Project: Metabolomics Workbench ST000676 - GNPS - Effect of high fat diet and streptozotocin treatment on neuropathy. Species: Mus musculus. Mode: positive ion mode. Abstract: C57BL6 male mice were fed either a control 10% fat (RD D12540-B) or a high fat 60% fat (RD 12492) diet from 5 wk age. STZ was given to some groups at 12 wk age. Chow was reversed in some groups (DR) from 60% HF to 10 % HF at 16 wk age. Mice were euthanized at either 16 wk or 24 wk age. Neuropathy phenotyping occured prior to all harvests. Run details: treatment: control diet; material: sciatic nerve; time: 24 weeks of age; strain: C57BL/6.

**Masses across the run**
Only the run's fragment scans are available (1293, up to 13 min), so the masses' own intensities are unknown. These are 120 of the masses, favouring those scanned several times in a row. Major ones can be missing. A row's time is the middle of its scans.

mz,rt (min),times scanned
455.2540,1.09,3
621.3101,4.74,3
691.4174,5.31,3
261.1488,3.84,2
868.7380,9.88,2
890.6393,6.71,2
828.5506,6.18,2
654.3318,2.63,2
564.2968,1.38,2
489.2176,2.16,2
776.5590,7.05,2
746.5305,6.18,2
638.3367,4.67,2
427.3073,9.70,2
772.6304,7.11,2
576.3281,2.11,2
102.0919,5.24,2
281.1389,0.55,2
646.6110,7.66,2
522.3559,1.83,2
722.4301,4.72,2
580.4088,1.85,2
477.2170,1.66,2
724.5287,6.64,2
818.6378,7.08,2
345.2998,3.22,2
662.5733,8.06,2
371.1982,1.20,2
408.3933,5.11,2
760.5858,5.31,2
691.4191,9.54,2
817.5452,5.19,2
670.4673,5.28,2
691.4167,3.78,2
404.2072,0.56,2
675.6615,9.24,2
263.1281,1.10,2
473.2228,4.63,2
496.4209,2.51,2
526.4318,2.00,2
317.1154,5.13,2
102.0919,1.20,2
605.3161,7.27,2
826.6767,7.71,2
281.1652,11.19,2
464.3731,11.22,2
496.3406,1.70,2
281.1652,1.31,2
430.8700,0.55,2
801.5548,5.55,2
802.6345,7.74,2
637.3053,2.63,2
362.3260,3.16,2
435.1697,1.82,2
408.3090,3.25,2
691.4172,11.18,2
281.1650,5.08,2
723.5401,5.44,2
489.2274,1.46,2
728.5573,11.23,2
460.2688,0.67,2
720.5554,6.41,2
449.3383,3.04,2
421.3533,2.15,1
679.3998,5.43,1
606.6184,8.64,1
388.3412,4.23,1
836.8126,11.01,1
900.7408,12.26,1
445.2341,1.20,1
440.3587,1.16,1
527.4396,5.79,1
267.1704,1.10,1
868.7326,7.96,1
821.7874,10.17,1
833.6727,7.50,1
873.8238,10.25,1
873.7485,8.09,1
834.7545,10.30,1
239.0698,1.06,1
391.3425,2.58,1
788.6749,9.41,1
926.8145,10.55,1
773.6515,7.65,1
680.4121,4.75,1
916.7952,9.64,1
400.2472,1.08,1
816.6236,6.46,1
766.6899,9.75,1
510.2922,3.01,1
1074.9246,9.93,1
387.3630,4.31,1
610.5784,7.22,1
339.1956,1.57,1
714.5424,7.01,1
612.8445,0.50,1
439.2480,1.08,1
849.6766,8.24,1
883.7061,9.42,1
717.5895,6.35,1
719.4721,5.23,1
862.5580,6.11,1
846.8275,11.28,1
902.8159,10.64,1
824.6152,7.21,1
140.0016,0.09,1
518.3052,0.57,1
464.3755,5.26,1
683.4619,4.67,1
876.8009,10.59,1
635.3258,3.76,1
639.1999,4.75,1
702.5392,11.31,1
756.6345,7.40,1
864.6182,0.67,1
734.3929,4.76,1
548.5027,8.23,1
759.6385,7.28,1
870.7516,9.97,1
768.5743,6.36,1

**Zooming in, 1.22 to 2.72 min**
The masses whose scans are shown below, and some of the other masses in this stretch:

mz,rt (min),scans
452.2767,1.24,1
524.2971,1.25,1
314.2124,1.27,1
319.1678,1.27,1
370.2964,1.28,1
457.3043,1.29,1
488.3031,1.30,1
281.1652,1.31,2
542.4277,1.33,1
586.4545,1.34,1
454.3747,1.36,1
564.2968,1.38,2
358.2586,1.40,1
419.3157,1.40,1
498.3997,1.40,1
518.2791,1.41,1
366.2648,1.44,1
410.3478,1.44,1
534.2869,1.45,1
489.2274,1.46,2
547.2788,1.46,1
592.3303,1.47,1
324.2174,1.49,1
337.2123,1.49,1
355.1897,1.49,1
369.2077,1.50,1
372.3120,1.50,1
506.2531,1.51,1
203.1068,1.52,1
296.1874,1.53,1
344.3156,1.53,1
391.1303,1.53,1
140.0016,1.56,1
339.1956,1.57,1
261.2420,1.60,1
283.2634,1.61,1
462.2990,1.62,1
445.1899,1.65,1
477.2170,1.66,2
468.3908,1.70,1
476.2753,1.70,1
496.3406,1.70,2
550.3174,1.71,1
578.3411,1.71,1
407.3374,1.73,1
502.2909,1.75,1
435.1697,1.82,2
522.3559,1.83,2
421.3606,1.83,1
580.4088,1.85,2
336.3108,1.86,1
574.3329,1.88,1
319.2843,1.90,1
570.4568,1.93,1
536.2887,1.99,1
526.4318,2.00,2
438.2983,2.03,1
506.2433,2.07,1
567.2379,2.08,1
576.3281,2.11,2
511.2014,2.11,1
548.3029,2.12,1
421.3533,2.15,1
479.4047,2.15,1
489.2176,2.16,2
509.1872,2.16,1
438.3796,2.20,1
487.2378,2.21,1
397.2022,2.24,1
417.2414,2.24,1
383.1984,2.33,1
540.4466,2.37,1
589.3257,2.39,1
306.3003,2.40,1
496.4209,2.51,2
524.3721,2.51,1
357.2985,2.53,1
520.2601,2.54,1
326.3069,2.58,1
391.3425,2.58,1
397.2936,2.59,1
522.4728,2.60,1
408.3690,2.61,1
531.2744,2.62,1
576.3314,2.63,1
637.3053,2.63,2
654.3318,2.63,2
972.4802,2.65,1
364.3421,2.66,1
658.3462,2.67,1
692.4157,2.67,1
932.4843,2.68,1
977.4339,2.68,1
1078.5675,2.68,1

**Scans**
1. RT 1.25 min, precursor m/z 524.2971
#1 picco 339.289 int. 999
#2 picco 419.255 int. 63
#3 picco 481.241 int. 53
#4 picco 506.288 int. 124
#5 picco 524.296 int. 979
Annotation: Tentatively the lipid LPS 18:1 (C24H46NO9P, [M+H]+).
Peaks:
- m/z 339.289 C21H39O3+
- m/z 419.255 C21H40O6P+
- m/z 506.288 C24H45NO8P+
- m/z 524.296 C24H47NO9P+ precursor

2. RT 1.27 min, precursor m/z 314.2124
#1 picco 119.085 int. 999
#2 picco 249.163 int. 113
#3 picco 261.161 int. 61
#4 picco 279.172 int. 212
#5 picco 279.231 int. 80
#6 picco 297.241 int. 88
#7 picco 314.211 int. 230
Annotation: Tentative composition C20H28NO2+. This scan alone may not settle the call.
Peaks:
- m/z 119.085 C9H11+
- m/z 249.163 C19H21+
- m/z 279.172 C20H23O+
- m/z 314.211 C20H28NO2+ precursor

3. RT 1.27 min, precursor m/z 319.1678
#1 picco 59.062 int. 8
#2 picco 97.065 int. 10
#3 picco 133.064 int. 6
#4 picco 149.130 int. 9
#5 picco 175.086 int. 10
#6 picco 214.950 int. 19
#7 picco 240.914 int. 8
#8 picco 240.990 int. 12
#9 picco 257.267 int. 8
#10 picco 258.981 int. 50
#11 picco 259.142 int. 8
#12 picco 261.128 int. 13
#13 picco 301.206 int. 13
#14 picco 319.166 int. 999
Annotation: Tentative composition C20H24NaO2+. This ion alone may not settle the call.

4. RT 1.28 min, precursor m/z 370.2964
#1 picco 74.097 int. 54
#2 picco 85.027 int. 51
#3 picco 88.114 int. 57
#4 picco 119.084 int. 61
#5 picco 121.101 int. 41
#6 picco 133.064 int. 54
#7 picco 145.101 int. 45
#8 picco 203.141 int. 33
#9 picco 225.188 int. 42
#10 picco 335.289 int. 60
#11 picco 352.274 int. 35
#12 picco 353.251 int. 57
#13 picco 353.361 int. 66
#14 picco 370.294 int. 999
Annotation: Tentative composition C21H40NO4+. This scan alone may not settle the call.

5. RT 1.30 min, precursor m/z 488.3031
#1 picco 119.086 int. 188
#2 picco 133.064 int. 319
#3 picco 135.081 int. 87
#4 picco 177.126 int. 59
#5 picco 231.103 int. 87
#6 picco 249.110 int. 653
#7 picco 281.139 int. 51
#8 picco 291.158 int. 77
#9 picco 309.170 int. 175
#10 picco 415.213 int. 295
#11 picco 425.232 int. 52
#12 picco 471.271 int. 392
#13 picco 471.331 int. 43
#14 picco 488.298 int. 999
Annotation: Tentative composition C28H42NO6+.
Peaks:
- m/z 119.086 C9H11+
- m/z 133.064 C9H9O+
- m/z 135.081 C9H11O+
- m/z 231.103 C14H15O3+
- m/z 281.139 C15H21O5+
- m/z 291.158 C17H23O4+
- m/z 309.170 C17H25O5+
- m/z 415.213 C24H31O6+
- m/z 425.232 C26H33O5+
- m/z 471.271 C28H39O6+
- m/z 488.298 C28H42NO6+ precursor

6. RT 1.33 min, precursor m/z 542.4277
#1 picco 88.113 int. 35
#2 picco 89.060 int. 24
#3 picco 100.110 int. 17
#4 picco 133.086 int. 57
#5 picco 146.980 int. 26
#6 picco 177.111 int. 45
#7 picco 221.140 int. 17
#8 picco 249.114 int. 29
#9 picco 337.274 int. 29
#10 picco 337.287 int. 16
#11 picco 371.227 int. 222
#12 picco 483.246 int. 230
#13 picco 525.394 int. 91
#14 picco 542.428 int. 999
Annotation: Ion formula C27H60NO9+; adduct and structure open.

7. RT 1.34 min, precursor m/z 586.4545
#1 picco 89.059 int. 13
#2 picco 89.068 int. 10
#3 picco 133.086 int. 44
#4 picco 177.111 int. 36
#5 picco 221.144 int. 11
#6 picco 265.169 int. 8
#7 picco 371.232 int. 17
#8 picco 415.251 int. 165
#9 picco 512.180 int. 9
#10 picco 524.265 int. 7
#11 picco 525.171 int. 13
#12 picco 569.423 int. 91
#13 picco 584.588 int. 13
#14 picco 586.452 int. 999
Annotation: [M+NH4]+ of C29H60O10; a weak lead is CCCCCCCCCCCOCCOCCOCCOCCOCCOCCOCCOCCOCCO or something close to it. Likely class: Organooxygen compounds.
Peaks:
- m/z 89.059 C4H9O2+
- m/z 133.086 C6H13O3+
- m/z 177.111 C8H17O4+
- m/z 415.251 C18H39O10+
- m/z 569.423 C29H61O10+
- m/z 586.452 C29H64NO10+ precursor
Structure candidates for C29H60O10 [M+NH4]+, most likely first:
- CCCCCCCCCCCOCCOCCOCCOCCOCCOCCOCCOCCOCCO: 24%
- CCCCCCCCCC(C)OCCOCCOCCOCCOCCOCCOCCOCCOCCO (in silico): 5%
- other: 71%

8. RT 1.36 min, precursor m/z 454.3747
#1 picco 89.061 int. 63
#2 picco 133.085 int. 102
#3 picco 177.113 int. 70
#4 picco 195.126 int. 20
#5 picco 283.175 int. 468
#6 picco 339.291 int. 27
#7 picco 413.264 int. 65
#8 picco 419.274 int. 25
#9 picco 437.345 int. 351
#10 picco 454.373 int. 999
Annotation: [M+NH4]+ of C23H48O7; a weak lead is CCCCCCCCCCCOCCOCCOCCOCCOCCOCCO or something close to it. Likely class: Organooxygen compounds.
Peaks:
- m/z 133.085 C6H13O3+
- m/z 177.113 C8H17O4+
- m/z 283.175 C12H27O7+
- m/z 339.291 C21H39O3+
- m/z 437.345 C23H49O7+
- m/z 454.373 C23H52NO7+ precursor
Structure candidates for C23H48O7 [M+NH4]+, most likely first:
- CCCCCCCCCCCOCCOCCOCCOCCOCCOCCO: 39%
- CCCCCCCCCC(C)OCCOCCOCCOCCOCCOCCO (in silico): 3%
- other: 58%

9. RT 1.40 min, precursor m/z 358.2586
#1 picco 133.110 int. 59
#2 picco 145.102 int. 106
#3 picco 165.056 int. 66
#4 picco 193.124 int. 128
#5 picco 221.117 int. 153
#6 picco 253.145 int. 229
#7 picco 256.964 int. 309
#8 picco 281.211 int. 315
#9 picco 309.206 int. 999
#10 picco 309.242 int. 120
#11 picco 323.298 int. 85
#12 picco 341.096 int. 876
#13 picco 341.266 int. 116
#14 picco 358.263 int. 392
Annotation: Tentative composition C19H36NO5+.

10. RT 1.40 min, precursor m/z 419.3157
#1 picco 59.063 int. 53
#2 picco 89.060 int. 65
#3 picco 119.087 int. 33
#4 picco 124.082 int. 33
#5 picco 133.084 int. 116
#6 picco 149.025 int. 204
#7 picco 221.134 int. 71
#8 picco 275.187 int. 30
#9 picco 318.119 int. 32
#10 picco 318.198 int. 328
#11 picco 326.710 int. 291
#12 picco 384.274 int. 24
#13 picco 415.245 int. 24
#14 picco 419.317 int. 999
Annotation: Tentative composition C26H43O4+. This scan alone may not settle the call.

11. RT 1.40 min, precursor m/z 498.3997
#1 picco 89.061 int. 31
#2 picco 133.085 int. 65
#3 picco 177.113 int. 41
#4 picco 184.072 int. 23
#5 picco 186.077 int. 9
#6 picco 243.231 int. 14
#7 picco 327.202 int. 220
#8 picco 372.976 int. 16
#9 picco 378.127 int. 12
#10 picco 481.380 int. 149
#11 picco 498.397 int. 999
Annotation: Ion C25H56NO8+, likely [M+NH4]+ of C25H52O8; structure open. Likely class: Organooxygen compounds.
Peaks:
- m/z 89.061 C4H9O2+
- m/z 133.085 C6H13O3+
- m/z 177.113 C8H17O4+
- m/z 186.077 C8H12NO4+
- m/z 243.231 C15H31O2+
- m/z 327.202 C14H31O8+
- m/z 498.397 C25H56NO8+ precursor

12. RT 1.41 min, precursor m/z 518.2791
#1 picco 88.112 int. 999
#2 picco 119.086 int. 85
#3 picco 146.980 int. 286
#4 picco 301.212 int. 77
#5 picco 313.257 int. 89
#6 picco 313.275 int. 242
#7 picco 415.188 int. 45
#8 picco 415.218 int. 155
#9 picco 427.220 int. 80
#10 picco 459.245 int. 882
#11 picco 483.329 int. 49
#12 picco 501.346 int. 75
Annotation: By mass alone: 119.086 C9H11+, 88.112 C5H14N+. Formula: undetermined. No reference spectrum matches.

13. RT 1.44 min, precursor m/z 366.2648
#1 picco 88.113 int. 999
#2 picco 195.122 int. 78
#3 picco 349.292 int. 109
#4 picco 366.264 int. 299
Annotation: Tentative composition C21H36NO4+.
Peaks:
- m/z 88.113 C5H14N+
- m/z 366.264 C21H36NO4+ precursor

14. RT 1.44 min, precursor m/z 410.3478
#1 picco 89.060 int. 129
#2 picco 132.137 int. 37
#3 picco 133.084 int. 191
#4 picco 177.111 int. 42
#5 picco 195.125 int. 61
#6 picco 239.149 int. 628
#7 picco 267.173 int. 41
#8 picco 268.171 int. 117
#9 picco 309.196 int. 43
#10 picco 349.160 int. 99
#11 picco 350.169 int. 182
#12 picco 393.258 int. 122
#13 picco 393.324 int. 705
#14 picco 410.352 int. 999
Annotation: Ion C21H48NO6+, likely [M+NH4]+ of C21H44O6; structure open. Likely class: Organooxygen compounds. This scan alone may not settle the call.
Peaks:
- m/z 239.149 C10H23O6+
- m/z 393.324 C21H45O6+
- m/z 410.352 C21H48NO6+ precursor
Structure candidates for C21H44O6 [M+NH4]+, most likely first:
- 2-[2-[2-[2-(2-undecoxyethoxy)ethoxy]ethoxy]ethoxy]ethanol, CCCCCCCCCCCOCCOCCOCCOCCOCCO: 42%
- CCCCCCCC(C)CCOCCOCCOCCOCCOCCO: 3%
- CC(C)CCCCCCCCOCCOCCOCCOCCOCCO: 3%
- other: 52%

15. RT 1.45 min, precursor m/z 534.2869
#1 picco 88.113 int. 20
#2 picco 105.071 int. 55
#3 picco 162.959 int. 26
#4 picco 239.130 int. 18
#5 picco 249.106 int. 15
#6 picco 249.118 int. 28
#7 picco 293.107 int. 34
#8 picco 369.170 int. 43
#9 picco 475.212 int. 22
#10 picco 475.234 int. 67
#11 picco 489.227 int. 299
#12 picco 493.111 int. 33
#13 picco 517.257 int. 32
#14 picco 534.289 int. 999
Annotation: Mass differences fit C2H7N to 489.227. By mass alone: 105.071 C8H9+, 88.113 C5H14N+. Formula: undetermined. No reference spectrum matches.

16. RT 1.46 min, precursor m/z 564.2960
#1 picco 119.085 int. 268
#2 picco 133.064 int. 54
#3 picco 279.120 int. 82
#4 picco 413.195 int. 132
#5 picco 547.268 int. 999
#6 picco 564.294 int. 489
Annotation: Tentative composition C33H42NO7+.
Peaks:
- m/z 119.085 C9H11+
- m/z 133.064 C9H9O+
- m/z 413.195 C24H29O6+
- m/z 547.268 C33H39O7+
- m/z 564.294 C33H42NO7+ precursor

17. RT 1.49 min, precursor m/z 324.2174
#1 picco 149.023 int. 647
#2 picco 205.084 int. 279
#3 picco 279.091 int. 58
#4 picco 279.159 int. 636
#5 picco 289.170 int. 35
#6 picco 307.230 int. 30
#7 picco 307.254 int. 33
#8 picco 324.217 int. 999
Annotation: Ion C18H30NO4+, likely [M+NH4]+ of C18H26O4; structure open. Likely class: Benzene and substituted derivatives. This scan alone may not settle the call.
Peaks:
- m/z 149.023 C8H5O3+
- m/z 279.159 C16H23O4+
- m/z 324.217 C18H30NO4+ precursor
Structure candidates for C18H26O4 [M+NH4]+, most likely first:
- 1-O-butyl 4-O-hexyl benzene-1,4-dicarboxylate, CCCCCCOC(=O)c1ccc(C(=O)OCCCC)cc1: 9%
- 1-O-butyl 2-O-hexyl benzene-1,2-dicarboxylate, CCCCCCOC(=O)c1ccccc1C(=O)OCCCC: 5%
- 1-O-butyl 3-O-hexyl benzene-1,3-dicarboxylate, CCCCCCOC(=O)c1cccc(C(=O)OCCCC)c1: 3%
- other: 83%

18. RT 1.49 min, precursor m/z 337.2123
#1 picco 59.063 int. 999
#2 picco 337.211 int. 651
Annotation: Tentative composition C18H34KO3+. This ion alone may not settle the call. Much of the strong signal is not assigned to this ion.

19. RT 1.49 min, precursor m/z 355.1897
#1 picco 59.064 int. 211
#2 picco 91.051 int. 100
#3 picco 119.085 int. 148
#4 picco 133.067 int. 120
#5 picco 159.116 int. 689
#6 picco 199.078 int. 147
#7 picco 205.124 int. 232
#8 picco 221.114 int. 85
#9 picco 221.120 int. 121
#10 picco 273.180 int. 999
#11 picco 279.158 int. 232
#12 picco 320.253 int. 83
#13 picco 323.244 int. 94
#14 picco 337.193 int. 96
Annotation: Tentative composition C22H27O4+. This ion alone may not settle the call.

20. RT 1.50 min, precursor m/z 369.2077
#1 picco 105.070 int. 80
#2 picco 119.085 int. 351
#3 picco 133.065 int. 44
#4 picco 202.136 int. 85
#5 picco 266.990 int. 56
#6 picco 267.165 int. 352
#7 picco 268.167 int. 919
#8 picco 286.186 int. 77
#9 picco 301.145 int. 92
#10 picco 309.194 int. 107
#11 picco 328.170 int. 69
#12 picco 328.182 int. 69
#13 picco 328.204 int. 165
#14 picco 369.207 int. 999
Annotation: Tentative composition C23H29O4+. This scan alone may not settle the call.
Peaks:
- m/z 105.070 C8H9+
- m/z 119.085 C9H11+
- m/z 133.065 C9H9O+
- m/z 301.145 C18H21O4+
- m/z 369.207 C23H29O4+ precursor

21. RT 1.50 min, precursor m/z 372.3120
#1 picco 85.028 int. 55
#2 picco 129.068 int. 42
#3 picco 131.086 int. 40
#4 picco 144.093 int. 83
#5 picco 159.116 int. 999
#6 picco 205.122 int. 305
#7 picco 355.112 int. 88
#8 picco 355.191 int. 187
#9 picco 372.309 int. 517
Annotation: Ranked ion formulas (unconfirmed): C21H42NO4+, score 0.51. Assuming C21H42NO4+: assigned product ions: 159.116 C12H15+, 131.086 C10H11+, 85.028 C4H5O2+. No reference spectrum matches.

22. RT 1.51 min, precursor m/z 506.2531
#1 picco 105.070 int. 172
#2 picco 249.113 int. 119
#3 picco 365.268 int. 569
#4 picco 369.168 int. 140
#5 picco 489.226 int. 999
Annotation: Tentative composition C30H36NO6+.
Peaks:
- m/z 105.070 C8H9+
- m/z 249.113 C14H17O4+
- m/z 369.168 C22H25O5+
- m/z 489.226 C30H33O6+

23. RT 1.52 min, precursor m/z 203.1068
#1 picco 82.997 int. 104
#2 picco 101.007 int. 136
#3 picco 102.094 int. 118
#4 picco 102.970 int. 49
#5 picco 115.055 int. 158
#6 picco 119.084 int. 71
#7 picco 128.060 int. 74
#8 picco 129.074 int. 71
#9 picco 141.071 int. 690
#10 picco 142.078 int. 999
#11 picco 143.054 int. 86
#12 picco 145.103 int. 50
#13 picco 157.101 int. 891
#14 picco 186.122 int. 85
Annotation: Ion formula C13H15O2+; adduct and structure open. This scan alone may not settle the call.
Peaks:
- m/z 115.055 C9H7+
- m/z 141.071 C11H9+
- m/z 157.101 C12H13+

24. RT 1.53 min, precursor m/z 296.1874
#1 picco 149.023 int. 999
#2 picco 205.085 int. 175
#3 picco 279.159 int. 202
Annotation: [M+NH4]+ of C16H22O4; a weak lead is Dibutyl phthalate, CCCCOC(=O)c1ccccc1C(=O)OCCCC or something close to it. Likely class: Benzene and substituted derivatives.
Peaks:
- m/z 149.023 C8H5O3+
- m/z 279.159 C16H23O4+

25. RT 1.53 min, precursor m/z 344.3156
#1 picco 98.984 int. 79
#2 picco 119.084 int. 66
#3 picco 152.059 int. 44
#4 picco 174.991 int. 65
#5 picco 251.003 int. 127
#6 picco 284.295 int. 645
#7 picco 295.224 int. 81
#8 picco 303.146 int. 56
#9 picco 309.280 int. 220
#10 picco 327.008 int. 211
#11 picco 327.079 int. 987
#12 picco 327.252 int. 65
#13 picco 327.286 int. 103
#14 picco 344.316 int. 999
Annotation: Ion C20H42NO3+, likely [M+H]+ of C20H41NO3; structure open.

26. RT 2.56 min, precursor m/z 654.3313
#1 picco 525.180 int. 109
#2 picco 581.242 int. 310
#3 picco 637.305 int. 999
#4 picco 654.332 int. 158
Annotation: [M+NH4]+ of C33H50O8P2; best candidate, uncertain: CC(C)(C)c1ccc(OP2(=O)OCC3(CO2)COP(=O)(Oc2ccc(C(C)(C)C)cc2C(C)(C)C)OC3)c(C(C)(C)C)c1.
Peaks:
- m/z 525.180 C25H35O8P2+
- m/z 581.242 C29H43O8P2+
- m/z 637.305 C33H51O8P2+
- m/z 654.332 C33H54NO8P2+ precursor
Structure candidates for C33H50O8P2 [M+NH4]+, most likely first:
- CC(C)(C)c1ccc(OP2(=O)OCC3(CO2)COP(=O)(Oc2ccc(C(C)(C)C)cc2C(C)(C)C)OC3)c(C(C)(C)C)c1: 63%
- other: 37%

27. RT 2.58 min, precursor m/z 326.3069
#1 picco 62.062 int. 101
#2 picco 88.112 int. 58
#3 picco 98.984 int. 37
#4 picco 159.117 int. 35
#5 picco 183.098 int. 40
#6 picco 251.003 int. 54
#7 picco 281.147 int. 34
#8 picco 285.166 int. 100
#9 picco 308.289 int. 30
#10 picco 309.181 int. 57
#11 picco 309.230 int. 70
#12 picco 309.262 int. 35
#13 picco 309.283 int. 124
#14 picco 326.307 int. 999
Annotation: Ion formula C20H40NO2+; adduct and structure open. This scan alone may not settle the call.

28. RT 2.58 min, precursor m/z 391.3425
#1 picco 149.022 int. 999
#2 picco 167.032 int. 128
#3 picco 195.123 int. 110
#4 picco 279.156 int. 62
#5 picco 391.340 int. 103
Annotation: Ion formula C22H47O5+; adduct and structure open. This ion alone may not settle the call.

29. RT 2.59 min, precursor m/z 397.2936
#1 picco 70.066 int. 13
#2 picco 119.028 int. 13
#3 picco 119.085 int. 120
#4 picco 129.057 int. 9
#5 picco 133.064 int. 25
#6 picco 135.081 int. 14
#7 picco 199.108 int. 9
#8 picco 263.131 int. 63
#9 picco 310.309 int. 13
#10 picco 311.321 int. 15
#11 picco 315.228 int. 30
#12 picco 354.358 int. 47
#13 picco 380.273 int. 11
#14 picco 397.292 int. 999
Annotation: By mass alone: 135.081 C9H11O+, 70.066 C4H8N+. Formula: undetermined. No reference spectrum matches.

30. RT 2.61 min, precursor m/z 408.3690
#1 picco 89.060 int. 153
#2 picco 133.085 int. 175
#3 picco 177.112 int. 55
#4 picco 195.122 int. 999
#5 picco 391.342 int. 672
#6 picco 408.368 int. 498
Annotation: [M+NH4]+ of C22H46O5; a weak lead is 2-[2-[2-(2-tetradecoxyethoxy)ethoxy]ethoxy]ethanol, CCCCCCCCCCCCCCOCCOCCOCCOCCO or something close to it. Likely class: Organooxygen compounds.
Peaks:
- m/z 195.122 C8H19O5+
- m/z 391.342 C22H47O5+
- m/z 408.368 C22H50NO5+ precursor

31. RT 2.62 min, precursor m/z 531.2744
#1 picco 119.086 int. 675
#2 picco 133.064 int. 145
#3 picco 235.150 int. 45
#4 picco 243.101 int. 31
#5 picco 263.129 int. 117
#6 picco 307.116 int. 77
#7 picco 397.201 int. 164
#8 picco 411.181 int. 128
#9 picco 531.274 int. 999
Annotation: Tentative composition C33H39O6+. This ion alone may not settle the call.
Peaks:
- m/z 119.086 C9H11+
- m/z 133.064 C9H9O+
- m/z 235.150 C18H19+
- m/z 243.101 C15H15O3+
- m/z 263.129 C15H19O4+
- m/z 307.116 C16H19O6+
- m/z 397.201 C24H29O5+
- m/z 411.181 C24H27O6+
- m/z 531.274 C33H39O6+ precursor

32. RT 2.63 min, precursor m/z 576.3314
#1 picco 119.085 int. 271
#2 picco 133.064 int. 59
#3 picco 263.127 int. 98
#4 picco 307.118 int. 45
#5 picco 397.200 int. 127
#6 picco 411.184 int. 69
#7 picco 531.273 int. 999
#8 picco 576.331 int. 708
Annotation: Mass differences fit C2H7N to 531.273. By mass alone: 119.085 C9H11+. Ranked ion formulas (unconfirmed): C35H46NO6+, score 0.19. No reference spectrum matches.

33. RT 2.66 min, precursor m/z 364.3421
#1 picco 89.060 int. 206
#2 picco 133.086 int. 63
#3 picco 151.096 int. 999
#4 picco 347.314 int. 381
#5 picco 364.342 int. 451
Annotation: Likely 2-[2-(2-tetradecoxyethoxy)ethoxy]ethanol, CCCCCCCCCCCCCCOCCOCCOCCO or a close isomer (C20H42O4, [M+NH4]+). Likely class: Organooxygen compounds.
Peaks:
- m/z 151.096 C6H15O4+
- m/z 347.314 C20H43O4+
- m/z 364.342 C20H46NO4+ precursor

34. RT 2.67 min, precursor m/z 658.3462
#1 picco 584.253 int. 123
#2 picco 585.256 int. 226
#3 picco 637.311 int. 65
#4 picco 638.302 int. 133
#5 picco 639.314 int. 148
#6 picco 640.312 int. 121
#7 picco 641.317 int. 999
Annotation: Mass differences fit NH3 to 641.317. Ranked ion formulas (unconfirmed): C38H48N3O7+, score 0.18; C36H49N3NaO7+, score 0.16; C36H47F3N3O5+, score 0.10. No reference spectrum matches.

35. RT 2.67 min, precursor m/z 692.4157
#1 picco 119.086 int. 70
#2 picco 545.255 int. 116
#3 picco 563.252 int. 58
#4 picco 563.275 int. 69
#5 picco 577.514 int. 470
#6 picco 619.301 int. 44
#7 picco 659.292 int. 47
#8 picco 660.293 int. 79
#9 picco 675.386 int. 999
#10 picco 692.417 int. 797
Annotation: Mass differences fit NH3 to 675.386. By mass alone: 119.086 C9H11+. Formula: undetermined. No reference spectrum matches.

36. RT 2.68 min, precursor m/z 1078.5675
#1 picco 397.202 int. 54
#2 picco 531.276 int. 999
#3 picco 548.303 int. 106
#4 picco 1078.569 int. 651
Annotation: Tentative composition C66H80NO12+. This ion alone may not settle the call. Much of the strong signal is not assigned to this ion.

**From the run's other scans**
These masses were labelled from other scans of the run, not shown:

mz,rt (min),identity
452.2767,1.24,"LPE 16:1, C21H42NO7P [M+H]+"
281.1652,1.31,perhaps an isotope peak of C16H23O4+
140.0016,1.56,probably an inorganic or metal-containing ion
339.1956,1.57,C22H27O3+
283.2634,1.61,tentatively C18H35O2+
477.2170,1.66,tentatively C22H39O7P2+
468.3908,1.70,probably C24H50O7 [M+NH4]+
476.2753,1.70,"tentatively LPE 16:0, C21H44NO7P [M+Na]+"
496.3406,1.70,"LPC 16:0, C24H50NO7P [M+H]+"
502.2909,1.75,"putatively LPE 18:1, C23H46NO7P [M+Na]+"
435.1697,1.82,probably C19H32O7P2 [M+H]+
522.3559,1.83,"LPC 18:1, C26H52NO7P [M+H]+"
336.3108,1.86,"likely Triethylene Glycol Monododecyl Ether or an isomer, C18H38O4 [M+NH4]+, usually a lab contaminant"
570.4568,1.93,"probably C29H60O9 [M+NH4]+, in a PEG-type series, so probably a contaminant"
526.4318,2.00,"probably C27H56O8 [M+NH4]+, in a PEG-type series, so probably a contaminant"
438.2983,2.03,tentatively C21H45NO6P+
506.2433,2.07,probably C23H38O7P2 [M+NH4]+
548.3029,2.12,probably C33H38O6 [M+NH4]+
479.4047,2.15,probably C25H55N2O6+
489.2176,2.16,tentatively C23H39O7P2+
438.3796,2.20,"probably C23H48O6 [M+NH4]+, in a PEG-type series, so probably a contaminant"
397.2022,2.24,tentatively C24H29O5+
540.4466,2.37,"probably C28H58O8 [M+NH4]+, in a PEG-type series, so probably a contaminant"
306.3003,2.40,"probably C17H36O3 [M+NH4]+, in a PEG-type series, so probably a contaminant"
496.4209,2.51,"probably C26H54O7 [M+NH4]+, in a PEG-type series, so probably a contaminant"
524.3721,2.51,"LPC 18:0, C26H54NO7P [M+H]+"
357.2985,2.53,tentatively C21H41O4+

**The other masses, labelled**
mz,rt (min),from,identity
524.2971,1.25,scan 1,"tentatively LPS 18:1, C24H46NO9P [M+H]+"
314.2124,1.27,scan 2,tentatively C20H28NO2+
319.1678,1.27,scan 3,tentatively C20H24NaO2+
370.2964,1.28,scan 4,tentatively C21H40NO4+
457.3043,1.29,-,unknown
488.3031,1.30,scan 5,tentatively C28H42NO6+
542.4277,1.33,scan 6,"probably C27H60NO9+, in a PEG-type series, so probably a contaminant"
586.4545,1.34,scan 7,"tentatively CCCCCCCCCCCOCCOCCOCCOCCOCCOCCOCCOCCOCCO or an isomer, C29H60O10 [M+NH4]+, usually a lab contaminant"
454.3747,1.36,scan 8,"tentatively CCCCCCCCCCCOCCOCCOCCOCCOCCOCCO or an isomer, C23H48O7 [M+NH4]+, usually a lab contaminant"
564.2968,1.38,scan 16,tentatively C33H42NO7+
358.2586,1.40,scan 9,tentatively C19H36NO5+
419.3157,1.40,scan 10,tentatively C26H43O4+
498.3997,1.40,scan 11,"probably C25H52O8 [M+NH4]+, in a PEG-type series, so probably a contaminant"
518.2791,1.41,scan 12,unknown
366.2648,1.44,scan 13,tentatively C21H36NO4+
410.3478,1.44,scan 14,"probably C21H44O6 [M+NH4]+, in a PEG-type series, so probably a contaminant"
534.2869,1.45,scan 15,unknown
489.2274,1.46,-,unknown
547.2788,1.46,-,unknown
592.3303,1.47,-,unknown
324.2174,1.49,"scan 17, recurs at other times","probably C18H26O4 [M+NH4]+ (perhaps background, or a peak's tail)"
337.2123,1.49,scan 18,tentatively C18H34KO3+ (the spectrum may be mixed)
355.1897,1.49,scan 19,tentatively C22H27O4+
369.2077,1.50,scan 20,tentatively C23H29O4+
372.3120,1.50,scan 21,unknown
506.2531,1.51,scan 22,tentatively C30H36NO6+
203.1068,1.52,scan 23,probably C13H15O2+
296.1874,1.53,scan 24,"tentatively Dibutyl phthalate or an isomer, C16H22O4 [M+NH4]+, usually a lab contaminant"
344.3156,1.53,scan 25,probably C20H41NO3 [M+H]+
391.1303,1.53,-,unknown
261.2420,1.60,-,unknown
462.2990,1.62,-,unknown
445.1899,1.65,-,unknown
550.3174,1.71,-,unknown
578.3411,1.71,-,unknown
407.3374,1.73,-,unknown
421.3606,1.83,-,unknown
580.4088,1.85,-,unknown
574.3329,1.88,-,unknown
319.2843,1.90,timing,"probably [M+H]+ of the molecule that gives 336.3108 (likely Triethylene Glycol Monododecyl Ether or an isomer), usually a lab contaminant"
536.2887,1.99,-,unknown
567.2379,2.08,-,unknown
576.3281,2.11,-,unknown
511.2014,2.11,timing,probably [M+Na]+ of the molecule that gives 506.2433 (C23H38O7P2)
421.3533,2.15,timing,"probably [M+H]+ of the molecule that gives 438.3796 (C23H48O6), in a PEG-type series, so probably a contaminant"
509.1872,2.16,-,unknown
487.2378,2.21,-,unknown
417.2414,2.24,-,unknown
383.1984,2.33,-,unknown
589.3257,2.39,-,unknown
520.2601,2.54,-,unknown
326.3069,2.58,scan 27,probably C20H40NO2+
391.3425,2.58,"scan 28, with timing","probably [M+H]+ of the molecule that gives 408.3690 (C22H46O5), usually a lab contaminant"
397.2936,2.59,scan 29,unknown
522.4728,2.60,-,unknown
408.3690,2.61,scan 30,"tentatively 2-[2-[2-(2-tetradecoxyethoxy)ethoxy]ethoxy]ethanol or an isomer, C22H46O5 [M+NH4]+, usually a lab contaminant"
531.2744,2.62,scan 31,tentatively C33H39O6+
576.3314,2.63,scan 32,unknown
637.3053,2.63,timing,"probably [M+H]+ of the molecule that gives 654.3318 (C33H50O8P2), usually a lab contaminant"
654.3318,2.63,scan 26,"tentatively CC(C)(C)c1ccc(OP2(=O)OCC3(CO2)COP(=O)(Oc2ccc(C(C)(C)C)cc2C(C)(C)C)OC3)c(C(C)(C)C)c1, C33H50O8P2 [M+NH4]+, usually a lab contaminant"
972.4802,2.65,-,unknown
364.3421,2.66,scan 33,"likely 2-[2-(2-tetradecoxyethoxy)ethoxy]ethanol or an isomer, C20H42O4 [M+NH4]+, usually a lab contaminant"
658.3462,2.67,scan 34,unknown
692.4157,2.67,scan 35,unknown
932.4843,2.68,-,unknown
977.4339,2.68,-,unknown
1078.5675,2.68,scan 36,tentatively C66H80NO12+ (the spectrum may be mixed)

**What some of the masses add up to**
- At 1.86 min, 2 masses probably come from one molecule, likely Triethylene Glycol Monododecyl Ether or an isomer (C18H38O4), usually a lab contaminant: 336.3108 [M+NH4]+ and 319.2843 [M+H]+.
- At 2.07 min, 2 masses probably come from one molecule, C23H38O7P2: 506.2433 [M+NH4]+ and 511.2014 [M+Na]+.
- At 2.20 min, 2 masses probably come from one molecule, C23H48O6, in a PEG-type series, so probably a contaminant: 438.3796 [M+NH4]+ and 421.3533 [M+H]+.
- At 2.61 min, 2 masses probably come from one molecule, tentatively 2-[2-[2-(2-tetradecoxyethoxy)ethoxy]ethoxy]ethanol or an isomer (C22H46O5), usually a lab contaminant: 408.3690 [M+NH4]+ and 391.3425 [M+H]+.
- At 2.63 min, 2 masses probably come from one molecule, tentatively CC(C)(C)c1ccc(OP2(=O)OCC3(CO2)COP(=O)(Oc2ccc(C(C)(C)C)cc2C(C)(C)C)OC3)c(C(C)(C)C)c1 (C33H50O8P2), usually a lab contaminant: 654.3318 [M+NH4]+ and 637.3053 [M+H]+.